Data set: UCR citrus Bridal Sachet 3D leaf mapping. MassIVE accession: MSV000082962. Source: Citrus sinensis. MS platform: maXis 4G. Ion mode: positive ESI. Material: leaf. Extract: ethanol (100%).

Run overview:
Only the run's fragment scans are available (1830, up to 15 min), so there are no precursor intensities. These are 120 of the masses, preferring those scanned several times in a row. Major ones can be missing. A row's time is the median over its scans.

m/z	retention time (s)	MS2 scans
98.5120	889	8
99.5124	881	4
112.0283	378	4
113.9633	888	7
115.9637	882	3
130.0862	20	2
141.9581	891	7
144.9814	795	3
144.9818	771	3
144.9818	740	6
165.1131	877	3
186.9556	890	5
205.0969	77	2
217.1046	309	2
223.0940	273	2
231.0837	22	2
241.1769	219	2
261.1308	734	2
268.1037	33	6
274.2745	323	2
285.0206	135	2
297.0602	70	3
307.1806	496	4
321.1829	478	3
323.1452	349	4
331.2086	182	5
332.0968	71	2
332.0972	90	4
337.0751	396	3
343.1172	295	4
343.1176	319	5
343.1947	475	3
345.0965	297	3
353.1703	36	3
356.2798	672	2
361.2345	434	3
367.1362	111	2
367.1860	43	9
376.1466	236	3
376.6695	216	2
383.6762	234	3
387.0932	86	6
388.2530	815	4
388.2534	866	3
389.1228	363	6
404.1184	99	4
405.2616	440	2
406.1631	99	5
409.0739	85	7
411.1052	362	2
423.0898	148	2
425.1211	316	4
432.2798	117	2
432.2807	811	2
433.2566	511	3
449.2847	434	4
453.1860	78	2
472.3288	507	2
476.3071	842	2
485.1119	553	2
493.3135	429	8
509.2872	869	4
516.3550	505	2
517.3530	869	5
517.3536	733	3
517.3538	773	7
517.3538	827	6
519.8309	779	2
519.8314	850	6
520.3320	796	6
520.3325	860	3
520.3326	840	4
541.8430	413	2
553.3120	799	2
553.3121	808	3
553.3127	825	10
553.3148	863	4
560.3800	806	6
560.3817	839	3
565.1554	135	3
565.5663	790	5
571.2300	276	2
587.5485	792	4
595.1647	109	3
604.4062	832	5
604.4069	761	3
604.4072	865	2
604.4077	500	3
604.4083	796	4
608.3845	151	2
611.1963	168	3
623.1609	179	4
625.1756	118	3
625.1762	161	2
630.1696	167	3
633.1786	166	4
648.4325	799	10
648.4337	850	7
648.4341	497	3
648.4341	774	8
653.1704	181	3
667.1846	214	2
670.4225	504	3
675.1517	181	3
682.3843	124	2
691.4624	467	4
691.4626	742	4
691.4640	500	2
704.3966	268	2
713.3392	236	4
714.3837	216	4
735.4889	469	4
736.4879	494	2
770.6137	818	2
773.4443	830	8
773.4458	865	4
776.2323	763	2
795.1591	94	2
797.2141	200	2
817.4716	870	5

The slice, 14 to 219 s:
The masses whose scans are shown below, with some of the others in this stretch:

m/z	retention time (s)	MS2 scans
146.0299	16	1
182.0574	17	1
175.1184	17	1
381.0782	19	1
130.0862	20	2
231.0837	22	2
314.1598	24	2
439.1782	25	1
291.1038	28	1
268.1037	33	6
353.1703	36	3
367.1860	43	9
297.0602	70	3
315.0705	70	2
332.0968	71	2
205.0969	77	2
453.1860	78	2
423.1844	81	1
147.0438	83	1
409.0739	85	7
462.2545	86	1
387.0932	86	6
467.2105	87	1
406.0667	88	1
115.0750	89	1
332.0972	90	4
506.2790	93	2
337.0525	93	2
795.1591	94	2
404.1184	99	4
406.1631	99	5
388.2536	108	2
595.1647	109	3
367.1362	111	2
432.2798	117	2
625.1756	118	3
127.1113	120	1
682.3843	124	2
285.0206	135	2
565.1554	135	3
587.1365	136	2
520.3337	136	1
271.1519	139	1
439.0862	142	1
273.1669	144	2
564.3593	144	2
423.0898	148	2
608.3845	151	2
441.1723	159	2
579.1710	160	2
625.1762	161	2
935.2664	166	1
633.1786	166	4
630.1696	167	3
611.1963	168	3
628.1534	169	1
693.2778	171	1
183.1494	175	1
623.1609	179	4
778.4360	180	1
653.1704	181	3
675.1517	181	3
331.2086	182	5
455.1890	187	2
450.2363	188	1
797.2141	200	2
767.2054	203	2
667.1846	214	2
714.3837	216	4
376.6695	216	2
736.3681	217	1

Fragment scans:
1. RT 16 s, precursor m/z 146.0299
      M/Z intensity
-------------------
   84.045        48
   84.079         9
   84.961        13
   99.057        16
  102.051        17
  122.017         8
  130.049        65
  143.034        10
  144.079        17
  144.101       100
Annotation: No formula scored well. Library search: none.

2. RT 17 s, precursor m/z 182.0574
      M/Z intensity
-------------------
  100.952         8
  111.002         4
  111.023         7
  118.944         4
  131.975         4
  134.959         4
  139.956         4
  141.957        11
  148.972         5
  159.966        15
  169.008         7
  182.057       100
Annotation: Ion formula probably C7H13KNO2+. This ion alone may not settle the call.

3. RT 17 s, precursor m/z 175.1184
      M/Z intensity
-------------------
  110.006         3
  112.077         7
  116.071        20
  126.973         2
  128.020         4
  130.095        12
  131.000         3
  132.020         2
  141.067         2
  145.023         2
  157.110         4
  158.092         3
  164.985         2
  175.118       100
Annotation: Tentatively Arginine, NC(N)=NCCCC(N)C(=O)O (C6H14N4O2, [M+H]+). Class: Carboxylic acids and derivatives.
Peak formulas, by exact mass:
- 175.118 C6H15N4O2+ precursor
- 158.092 C6H12N3O2+ (loss of NH3)
- 130.095 C5H12N3O+ (loss of CH3NO)
- 116.071 C5H10NO2+ (loss of CH5N3)
Structure candidates for C6H14N4O2 [M+H]+, most likely first:
- Arginine, NC(N)=NCCCC(N)C(=O)O (0.56)
- 3-amino-5-(diaminomethylideneamino)pentanoic acid, N=C(N)NCCC(N)CC(=O)O (0.04)
- not listed (0.40)

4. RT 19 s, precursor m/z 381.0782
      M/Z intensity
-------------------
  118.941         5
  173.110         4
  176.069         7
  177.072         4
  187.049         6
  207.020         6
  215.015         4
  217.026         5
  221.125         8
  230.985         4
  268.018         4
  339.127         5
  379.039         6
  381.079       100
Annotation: Ion formula C12H22KO11+; adduct and structure open. This ion alone may not settle the call.

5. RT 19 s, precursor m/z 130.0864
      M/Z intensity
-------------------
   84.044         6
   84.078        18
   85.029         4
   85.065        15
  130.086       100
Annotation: Ion formula C6H12NO2+; adduct and structure open. Class: Carboxylic acids and derivatives.
Peak formulas, by exact mass:
- 130.086 C6H12NO2+ precursor
- 85.065 C5H9O+ (loss of CH3NO)
- 85.029 C4H5O2+ (loss of C2H7N)
- 84.044 C4H6NO+ (loss of C2H6O)

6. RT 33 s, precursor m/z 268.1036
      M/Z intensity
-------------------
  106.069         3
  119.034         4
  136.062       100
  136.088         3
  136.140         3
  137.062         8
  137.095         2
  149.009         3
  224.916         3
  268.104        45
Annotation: [M+H]+ of C10H13N5O4, probably Adenosine, Nc1ncnc2c1ncn2C1OC(CO)C(O)C1O.
Peak formulas, by exact mass:
- 268.104 C10H14N5O4+ precursor
- 136.062 C5H6N5+ protonated adenine
Structure candidates for C10H13N5O4 [M+H]+, most likely first:
- Adenosine, Nc1ncnc2c1ncn2C1OC(CO)C(O)C1O (0.89)
- not listed (0.11)

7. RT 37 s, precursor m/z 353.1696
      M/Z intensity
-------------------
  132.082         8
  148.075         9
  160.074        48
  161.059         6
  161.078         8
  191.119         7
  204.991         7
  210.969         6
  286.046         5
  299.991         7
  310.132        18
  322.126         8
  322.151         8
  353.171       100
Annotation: [M+H]+ of C17H24N2O6; a weak lead is CNCCc1c[nH]c2ccc(OC3OC(CO)C(O)C(O)C3O)cc12 or something close to it.
Peak formulas, by exact mass:
- 353.171 C17H25N2O6+ precursor
- 322.126 C16H20NO6+ (loss of CH5N)
- 161.059 C10H9O2+
- 160.074 C10H10NO+
- 148.075 C9H10NO+
- 132.082 C9H10N+

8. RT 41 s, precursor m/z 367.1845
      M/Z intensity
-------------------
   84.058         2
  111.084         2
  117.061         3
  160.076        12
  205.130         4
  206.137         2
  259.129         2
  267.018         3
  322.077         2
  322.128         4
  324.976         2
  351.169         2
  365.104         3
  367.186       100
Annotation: C18H27N2O6+; most likely C18H26N2O6 as [M+H]+. No structure assigned. A better scan would help confirm this.
Peak formulas, by exact mass:
- 367.186 C18H27N2O6+ precursor
- 322.128 C16H20NO6+ (loss of C2H7N)
- 259.129 C11H19N2O5+
- 206.137 C9H20NO4+
- 160.076 C10H10NO+
Structure candidates for C18H26N2O6 [M+H]+, most likely first:
- CN(C)CCc1c[nH]c2ccc(OC3OC(CO)C(O)C(O)C3O)cc12 (0.48)
- CN(C)CCc1c[nH]c2cc(OC3OC(CO)C(O)C(O)C3O)ccc12 (0.17)
- not listed (0.35)

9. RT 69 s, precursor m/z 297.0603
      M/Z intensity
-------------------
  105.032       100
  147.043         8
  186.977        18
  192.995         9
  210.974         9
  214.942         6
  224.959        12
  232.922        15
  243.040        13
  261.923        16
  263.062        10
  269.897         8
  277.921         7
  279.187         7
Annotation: C13H13O8+; most likely C13H12O8 as [M+H]+. No structure assigned. A better scan would help confirm this.
Peak formulas, by exact mass:
- 147.043 C9H7O2+
- 105.032 C7H5O+
Structure candidates for C13H12O8 [M+H]+, most likely first:
- 2-(2-benzoyloxy-2-oxoethyl)-2-hydroxybutanedioic acid, O=C(O)CC(O)(CC(=O)OC(=O)c1ccccc1)C(=O)O (0.08)
- 2-benzoyloxypropane-1,2,3-tricarboxylic acid, O=C(O)CC(CC(=O)O)(OC(=O)c1ccccc1)C(=O)O (0.05)
- not listed (0.87)

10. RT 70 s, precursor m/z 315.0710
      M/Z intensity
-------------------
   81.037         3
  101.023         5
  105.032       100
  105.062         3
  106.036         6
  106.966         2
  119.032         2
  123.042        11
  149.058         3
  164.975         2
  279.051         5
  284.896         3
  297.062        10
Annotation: Tentatively 2-benzoyloxy-3,4,5-trihydroxyhexanedioic acid, O=C(OC(C(=O)O)C(O)C(O)C(O)C(=O)O)c1ccccc1 (C13H14O9, [M+H]+).
Peak formulas, by exact mass:
- 279.051 C13H11O7+ (loss of 2 H2O)
- 123.042 C7H7O2+
- 105.032 C7H5O+
- 101.023 C4H5O3+
Structure candidates for C13H14O9 [M+H]+, most likely first:
- 2-benzoyloxy-3,4,5-trihydroxyhexanedioic acid, O=C(OC(C(=O)O)C(O)C(O)C(O)C(=O)O)c1ccccc1 (0.63)
- not listed (0.37)

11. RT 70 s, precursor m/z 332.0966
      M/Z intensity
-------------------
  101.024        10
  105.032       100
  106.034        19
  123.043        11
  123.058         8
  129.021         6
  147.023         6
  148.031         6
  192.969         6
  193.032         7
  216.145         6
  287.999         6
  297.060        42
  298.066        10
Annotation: Comes out with scan 10, and together they fit one molecule, C13H14O9, as [M+H]+ there and [M+NH4]+ here. The ion is then C13H18NO9+.
Peak formulas, by exact mass:
- 297.060 C13H13O8+ (loss of H2O + NH3)
- 193.032 C6H9O7+
- 123.043 C7H7O2+
- 105.032 C7H5O+
- 101.024 C4H5O3+
Structure candidates for C13H14O9 [M+NH4]+, most likely first:
- 2-benzoyloxy-3,4,5-trihydroxyhexanedioic acid, O=C(OC(C(=O)O)C(O)C(O)C(O)C(=O)O)c1ccccc1 (0.45)
- O=C(OC(C(O)C(=O)O)C(O)C(O)C(=O)O)c1ccccc1 (in silico) (0.04)
- not listed (0.51)

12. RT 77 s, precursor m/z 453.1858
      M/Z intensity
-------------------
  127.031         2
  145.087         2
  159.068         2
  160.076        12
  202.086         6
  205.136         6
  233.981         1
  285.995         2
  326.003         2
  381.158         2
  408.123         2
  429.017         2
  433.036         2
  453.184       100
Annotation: Ion formula C21H29N2O9+; adduct and structure open. A better scan would help confirm this.

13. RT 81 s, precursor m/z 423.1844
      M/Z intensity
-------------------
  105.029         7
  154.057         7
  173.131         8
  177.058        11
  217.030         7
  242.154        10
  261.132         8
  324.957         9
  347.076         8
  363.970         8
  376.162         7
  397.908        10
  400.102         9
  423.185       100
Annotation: Ion formula C16H32NaO11+; adduct and structure open. This ion alone may not settle the call.

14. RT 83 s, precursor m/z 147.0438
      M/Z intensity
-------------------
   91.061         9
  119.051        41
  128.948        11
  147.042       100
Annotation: Ion formula C9H7O2+; adduct and structure open. A better scan would help confirm this.

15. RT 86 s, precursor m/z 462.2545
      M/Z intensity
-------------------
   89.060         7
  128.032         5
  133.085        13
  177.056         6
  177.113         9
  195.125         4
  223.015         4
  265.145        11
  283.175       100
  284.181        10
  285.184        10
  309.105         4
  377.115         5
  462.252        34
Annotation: C18H40NO12+; most likely C18H36O12 as [M+NH4]+. No structure assigned. Class: Organooxygen compounds.
Peak formulas, by exact mass:
- 462.252 C18H40NO12+ precursor
- 283.175 C12H27O7+
- 133.085 C6H13O3+
- 89.060 C4H9O2+
Structure candidates for C18H36O12 [M+NH4]+, most likely first:
- OCCOCCOCCOCCOCCOCCOC1OC(CO)C(O)C(O)C1O (in silico) (0.20)
- not listed (0.80)

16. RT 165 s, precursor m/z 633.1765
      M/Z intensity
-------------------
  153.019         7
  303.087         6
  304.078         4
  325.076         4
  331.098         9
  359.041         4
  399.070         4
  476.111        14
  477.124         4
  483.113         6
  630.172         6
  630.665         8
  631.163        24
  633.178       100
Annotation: Ion formula probably C28H34NaO15+.
Peak formulas, by exact mass:
- 633.178 C28H34NaO15+ precursor
- 303.087 C16H15O6+
- 153.019 C7H5O4+
Structure candidates for C28H34O15 [M+Na]+, most likely first:
- Hesperidin, COc1ccc(C2CC(=O)c3c(O)cc(OC4OC(COC5OC(C)C(O)C(O)C5O)C(O)C(O)C4O)cc3O2)cc1O (0.07)
- Clematin, COc1cc(C2CC(=O)c3c(O)cc(OC4OC(COC5OC(C)C(O)C(O)C5O)C(O)C(O)C4O)cc3O2)ccc1O (0.03)
- not listed (0.90)

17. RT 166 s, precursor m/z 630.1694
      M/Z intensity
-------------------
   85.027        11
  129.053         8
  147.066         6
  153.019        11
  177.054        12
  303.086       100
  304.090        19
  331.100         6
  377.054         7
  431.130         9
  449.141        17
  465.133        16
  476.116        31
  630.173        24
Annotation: Tentative formulas, best first: C26H32NO17+ 0.26. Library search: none.

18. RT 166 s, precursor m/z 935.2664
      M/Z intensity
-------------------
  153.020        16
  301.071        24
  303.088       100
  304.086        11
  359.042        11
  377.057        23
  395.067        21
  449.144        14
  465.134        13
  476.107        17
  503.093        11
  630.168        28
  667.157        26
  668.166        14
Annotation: Ion formula probably C39H51O26+. A better scan would help confirm this.
Peak formulas, by exact mass:
- 667.157 C22H35O23+
- 449.144 C22H25O10+
- 301.071 C16H13O6+

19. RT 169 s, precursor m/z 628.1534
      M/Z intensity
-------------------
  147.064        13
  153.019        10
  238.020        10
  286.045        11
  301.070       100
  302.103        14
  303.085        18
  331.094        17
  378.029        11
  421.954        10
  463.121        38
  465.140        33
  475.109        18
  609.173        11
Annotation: Tentative formulas, best first: C26H30NO17+ 0.16. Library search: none.

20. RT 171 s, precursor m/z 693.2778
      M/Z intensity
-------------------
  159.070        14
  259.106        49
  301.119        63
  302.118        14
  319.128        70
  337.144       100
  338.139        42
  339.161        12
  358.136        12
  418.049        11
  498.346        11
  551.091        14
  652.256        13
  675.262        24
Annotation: Ion formula probably C35H41N4O11+. A better scan would help confirm this.
Peak formulas, by exact mass:
- 675.262 C35H39N4O10+ (loss of H2O)
- 418.049 C17H12N3O10+
- 338.139 C20H20NO4+
- 319.128 C16H19N2O5+
- 259.106 C14H15N2O3+

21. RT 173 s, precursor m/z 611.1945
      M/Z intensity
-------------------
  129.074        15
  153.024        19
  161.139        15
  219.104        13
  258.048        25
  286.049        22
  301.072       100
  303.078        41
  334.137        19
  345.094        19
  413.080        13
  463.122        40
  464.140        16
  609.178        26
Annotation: Ion formula probably C28H35O15+.
Peak formulas, by exact mass:
- 463.122 C22H23O11+
- 345.094 C18H17O7+
- 301.072 C16H13O6+

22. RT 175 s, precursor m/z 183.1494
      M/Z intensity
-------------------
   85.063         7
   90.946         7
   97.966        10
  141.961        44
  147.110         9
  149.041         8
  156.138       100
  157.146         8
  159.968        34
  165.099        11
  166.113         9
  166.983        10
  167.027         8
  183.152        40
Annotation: C10H19N2O+; most likely C10H18N2O as [M+H]+. No structure assigned. A better scan would help confirm this.
Peak formulas, by exact mass:
- 156.138 C9H18NO+ (loss of HCN)
- 85.063 C5H9O+ (loss of C5H10N2)

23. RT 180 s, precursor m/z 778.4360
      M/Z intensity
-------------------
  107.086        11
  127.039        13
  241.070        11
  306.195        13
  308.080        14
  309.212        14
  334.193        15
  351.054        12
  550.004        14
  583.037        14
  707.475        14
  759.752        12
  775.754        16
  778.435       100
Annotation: Ion formula probably C32H69NNaO18+. This ion alone may not settle the call.
Peak formulas, by exact mass:
- 778.435 C32H69NNaO18+ precursor
- 308.080 C7H18NO12+
- 127.039 C6H7O3+
- 107.086 C8H11+

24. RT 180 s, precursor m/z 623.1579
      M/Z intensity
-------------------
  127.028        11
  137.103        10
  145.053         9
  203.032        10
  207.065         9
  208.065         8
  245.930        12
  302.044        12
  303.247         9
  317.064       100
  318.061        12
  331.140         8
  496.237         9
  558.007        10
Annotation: [M+H]+ of C28H30O16; a weak lead is COc1cc(-c2oc3cc(O)cc(O)c3c(=O)c2OC2OC(COC(=O)CC(C)(O)CC(=O)O)C(O)C(O)C2O)ccc1O or something close to it. A better scan would help confirm this.
Peak formulas, by exact mass:
- 331.140 C15H23O8+
- 317.064 C16H13O7+
- 207.065 C11H11O4+
- 203.032 C11H7O4+
Structure candidates for C28H30O16 [M+H]+, most likely first:
- COc1cc(-c2oc3cc(O)cc(O)c3c(=O)c2OC2OC(COC(=O)CC(C)(O)CC(=O)O)C(O)C(O)C2O)ccc1O (0.14)
- not listed (0.86)

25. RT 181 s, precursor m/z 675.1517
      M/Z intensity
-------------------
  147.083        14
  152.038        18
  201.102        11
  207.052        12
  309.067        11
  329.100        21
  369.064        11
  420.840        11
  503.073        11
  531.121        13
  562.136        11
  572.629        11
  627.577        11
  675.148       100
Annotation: Ion formula probably C29H32NaO17+. A better scan would help confirm this.

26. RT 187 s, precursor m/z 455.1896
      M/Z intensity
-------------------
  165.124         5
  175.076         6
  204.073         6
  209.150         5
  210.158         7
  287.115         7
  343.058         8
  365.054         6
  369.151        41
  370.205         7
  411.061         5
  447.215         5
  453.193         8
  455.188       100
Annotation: C20H32NaO10+; most likely C20H32O10 as [M+Na]+. No structure assigned. A better scan would help confirm this.
Peak formulas, by exact mass:
- 455.188 C20H32NaO10+ precursor
- 209.150 C11H22NaO2+
- 175.076 C11H11O2+
- 165.124 C9H18NaO+

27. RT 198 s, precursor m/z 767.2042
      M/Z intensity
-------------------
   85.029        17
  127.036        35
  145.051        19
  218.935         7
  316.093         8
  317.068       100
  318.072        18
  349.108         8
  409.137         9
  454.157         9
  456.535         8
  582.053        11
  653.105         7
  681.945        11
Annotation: Ion formula probably C34H39O20+.
Peak formulas, by exact mass:
- 653.105 C31H25O16+
- 349.108 C21H17O5+
- 317.068 C9H17O12+
- 85.029 C4H5O2+

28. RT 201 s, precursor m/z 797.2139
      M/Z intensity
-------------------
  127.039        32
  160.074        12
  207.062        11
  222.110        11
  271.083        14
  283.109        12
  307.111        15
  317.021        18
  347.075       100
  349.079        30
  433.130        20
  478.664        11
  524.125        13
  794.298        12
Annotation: C35H41O21+; most likely C35H40O21 as [M+H]+. No structure assigned. A better scan would help confirm this.
Peak formulas, by exact mass:
- 347.075 C17H15O8+
- 307.111 C23H15O+
- 283.109 C21H15O+
- 127.039 C6H7O3+

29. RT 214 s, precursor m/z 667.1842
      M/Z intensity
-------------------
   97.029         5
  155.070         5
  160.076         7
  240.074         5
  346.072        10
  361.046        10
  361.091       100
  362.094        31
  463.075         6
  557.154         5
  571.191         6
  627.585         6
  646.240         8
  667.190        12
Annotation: Ion formula probably C30H35O17+.
Peak formulas, by exact mass:
- 667.190 C30H35O17+ precursor
- 463.075 C17H19O15+
- 361.091 C18H17O8+
- 155.070 C8H11O3+
- 97.029 C5H5O2+

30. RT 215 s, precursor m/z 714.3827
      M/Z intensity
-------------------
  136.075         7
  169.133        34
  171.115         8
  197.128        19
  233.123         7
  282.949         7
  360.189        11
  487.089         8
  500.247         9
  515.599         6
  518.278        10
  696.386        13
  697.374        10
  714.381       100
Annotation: C35H52N7O9+; most likely C35H51N7O9 as [M+H]+. No structure assigned. Class: Carboxylic acids and derivatives. A better scan would help confirm this.
Peak formulas, by exact mass:
- 714.381 C35H52N7O9+ precursor
- 233.123 C8H17N4O4+
- 197.128 C10H17N2O2+
- 171.115 C13H15+
- 169.133 C9H17N2O+
- 136.075 C8H10NO+
Structure candidates for C35H51N7O9 [M+H]+, most likely first:
- CC(C)C1NC(=O)C2CCCN2C(=O)C(C(C)C)NC(=O)C2CCCN2C(=O)C(C(C)O)NC(=O)CNC(=O)C(Cc2ccc(O)cc2)NC1=O (in silico) (0.19)
- not listed (0.81)

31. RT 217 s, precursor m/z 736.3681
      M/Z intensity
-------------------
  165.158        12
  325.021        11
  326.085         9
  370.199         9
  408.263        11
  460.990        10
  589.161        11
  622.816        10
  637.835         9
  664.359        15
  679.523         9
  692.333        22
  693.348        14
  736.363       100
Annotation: Appears at about the same time as scan 30, and together they fit one molecule, C35H51N7O9, as [M+H]+ there and [M+Na]+ here. The ion is then C35H51N7NaO9+.

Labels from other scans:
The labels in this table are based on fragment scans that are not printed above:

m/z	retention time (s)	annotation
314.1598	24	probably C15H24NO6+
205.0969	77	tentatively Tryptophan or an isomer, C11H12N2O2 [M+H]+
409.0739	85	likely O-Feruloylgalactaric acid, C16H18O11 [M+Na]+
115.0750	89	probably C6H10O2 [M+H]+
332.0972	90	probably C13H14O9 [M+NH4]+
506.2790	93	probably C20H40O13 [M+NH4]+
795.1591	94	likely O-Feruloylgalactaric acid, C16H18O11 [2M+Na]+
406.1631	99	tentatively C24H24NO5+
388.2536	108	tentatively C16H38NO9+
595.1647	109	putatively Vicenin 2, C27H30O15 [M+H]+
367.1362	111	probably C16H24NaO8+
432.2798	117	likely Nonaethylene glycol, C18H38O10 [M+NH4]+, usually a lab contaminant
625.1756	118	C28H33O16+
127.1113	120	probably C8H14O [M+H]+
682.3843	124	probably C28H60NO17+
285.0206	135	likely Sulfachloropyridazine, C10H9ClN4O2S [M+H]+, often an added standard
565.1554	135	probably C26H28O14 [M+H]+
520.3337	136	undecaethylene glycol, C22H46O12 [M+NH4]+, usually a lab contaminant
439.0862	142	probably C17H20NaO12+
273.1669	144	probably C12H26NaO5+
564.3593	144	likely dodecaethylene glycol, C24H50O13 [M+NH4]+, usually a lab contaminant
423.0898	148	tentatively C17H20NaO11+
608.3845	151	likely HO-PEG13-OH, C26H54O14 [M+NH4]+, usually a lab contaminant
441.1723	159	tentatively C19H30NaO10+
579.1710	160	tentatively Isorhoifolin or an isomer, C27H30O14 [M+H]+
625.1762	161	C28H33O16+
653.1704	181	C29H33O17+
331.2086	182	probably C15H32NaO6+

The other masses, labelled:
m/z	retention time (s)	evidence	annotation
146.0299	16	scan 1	unassigned
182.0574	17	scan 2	tentatively C7H13KNO2+
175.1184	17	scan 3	tentatively Arginine, C6H14N4O2 [M+H]+
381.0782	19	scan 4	probably C12H22KO11+
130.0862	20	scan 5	C6H12NO2+
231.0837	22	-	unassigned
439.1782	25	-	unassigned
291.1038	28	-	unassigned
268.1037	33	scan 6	likely Adenosine, C10H13N5O4 [M+H]+
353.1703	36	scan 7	tentatively CNCCc1c[nH]c2ccc(OC3OC(CO)C(O)C(O)C3O)cc12 or an isomer, C17H24N2O6 [M+H]+
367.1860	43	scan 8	probably C18H26N2O6 [M+H]+
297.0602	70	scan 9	probably C13H12O8 [M+H]+
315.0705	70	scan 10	tentatively 2-benzoyloxy-3,4,5-trihydroxyhexanedioic acid, C13H14O9 [M+H]+
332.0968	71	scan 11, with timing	probably [M+NH4]+ of the molecule that gives 315.0705 (C13H14O9)
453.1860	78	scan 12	probably C21H29N2O9+
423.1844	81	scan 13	probably C16H32NaO11+
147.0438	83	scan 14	probably C9H7O2+
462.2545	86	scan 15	probably C18H36O12 [M+NH4]+
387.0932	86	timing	probably [M+H]+ of the molecule that gives 409.0739 (likely O-Feruloylgalactaric acid)
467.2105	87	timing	probably [M+Na]+ of the molecule that gives 462.2545 (C18H36O12)
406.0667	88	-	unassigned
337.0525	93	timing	probably [M+Na]+ of the molecule that gives 332.0972 (C13H14O9)
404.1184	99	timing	probably [M+NH4]+ of the molecule that gives 795.1591 (likely O-Feruloylgalactaric acid)
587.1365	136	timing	probably [M+Na]+ of the molecule that gives 565.1554 (C26H28O14)
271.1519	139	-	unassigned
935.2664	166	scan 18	tentatively C39H51O26+
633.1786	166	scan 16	tentatively C28H34NaO15+
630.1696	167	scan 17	unassigned
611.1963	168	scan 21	tentatively C28H35O15+
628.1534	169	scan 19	unassigned
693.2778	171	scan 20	tentatively C35H41N4O11+
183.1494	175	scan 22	probably C10H18N2O [M+H]+
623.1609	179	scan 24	tentatively COc1cc(-c2oc3cc(O)cc(O)c3c(=O)c2OC2OC(COC(=O)CC(C)(O)CC(=O)O)C(O)C(O)C2O)ccc1O or an isomer, C28H30O16 [M+H]+
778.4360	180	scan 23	tentatively C32H69NNaO18+
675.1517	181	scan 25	tentatively C29H32NaO17+
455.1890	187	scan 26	probably C20H32O10 [M+Na]+
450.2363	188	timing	probably [M+NH4]+ of the molecule that gives 455.1890 (C20H32O10)
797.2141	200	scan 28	probably C35H40O21 [M+H]+
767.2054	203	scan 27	tentatively C34H39O20+
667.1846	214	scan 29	tentatively C30H35O17+
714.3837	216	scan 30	probably C35H51N7O9 [M+H]+
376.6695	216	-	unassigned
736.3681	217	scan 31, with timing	probably [M+Na]+ of the molecule that gives 714.3837 (C35H51N7O9)

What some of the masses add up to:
- At 70 s, 2 masses probably come from one molecule, tentatively 2-benzoyloxy-3,4,5-trihydroxyhexanedioic acid (C13H14O9): 315.0705 [M+H]+ and 332.0968 [M+NH4]+.
- At 85 s, 2 masses probably come from one molecule, likely O-Feruloylgalactaric acid (C16H18O11): 409.0739 [M+Na]+ and 387.0932 [M+H]+.
- At 86 s, 2 masses probably come from one molecule, C18H36O12: 462.2545 [M+NH4]+ and 467.2105 [M+Na]+.
- At 90 s, 2 masses probably come from one molecule, C13H14O9: 332.0972 [M+NH4]+ and 337.0525 [M+Na]+.
- At 94 s, 2 masses probably come from one molecule, likely O-Feruloylgalactaric acid (C16H18O11): 795.1591 [2M+Na]+ and 404.1184 [M+NH4]+.
- At 135 s, 2 masses probably come from one molecule, C26H28O14: 565.1554 [M+H]+ and 587.1365 [M+Na]+.
- At 187 s, 2 masses probably come from one molecule, C20H32O10: 455.1890 [M+Na]+ and 450.2363 [M+NH4]+.
- At 216 s, 2 masses probably come from one molecule, C35H51N7O9: 714.3837 [M+H]+ and 736.3681 [M+Na]+.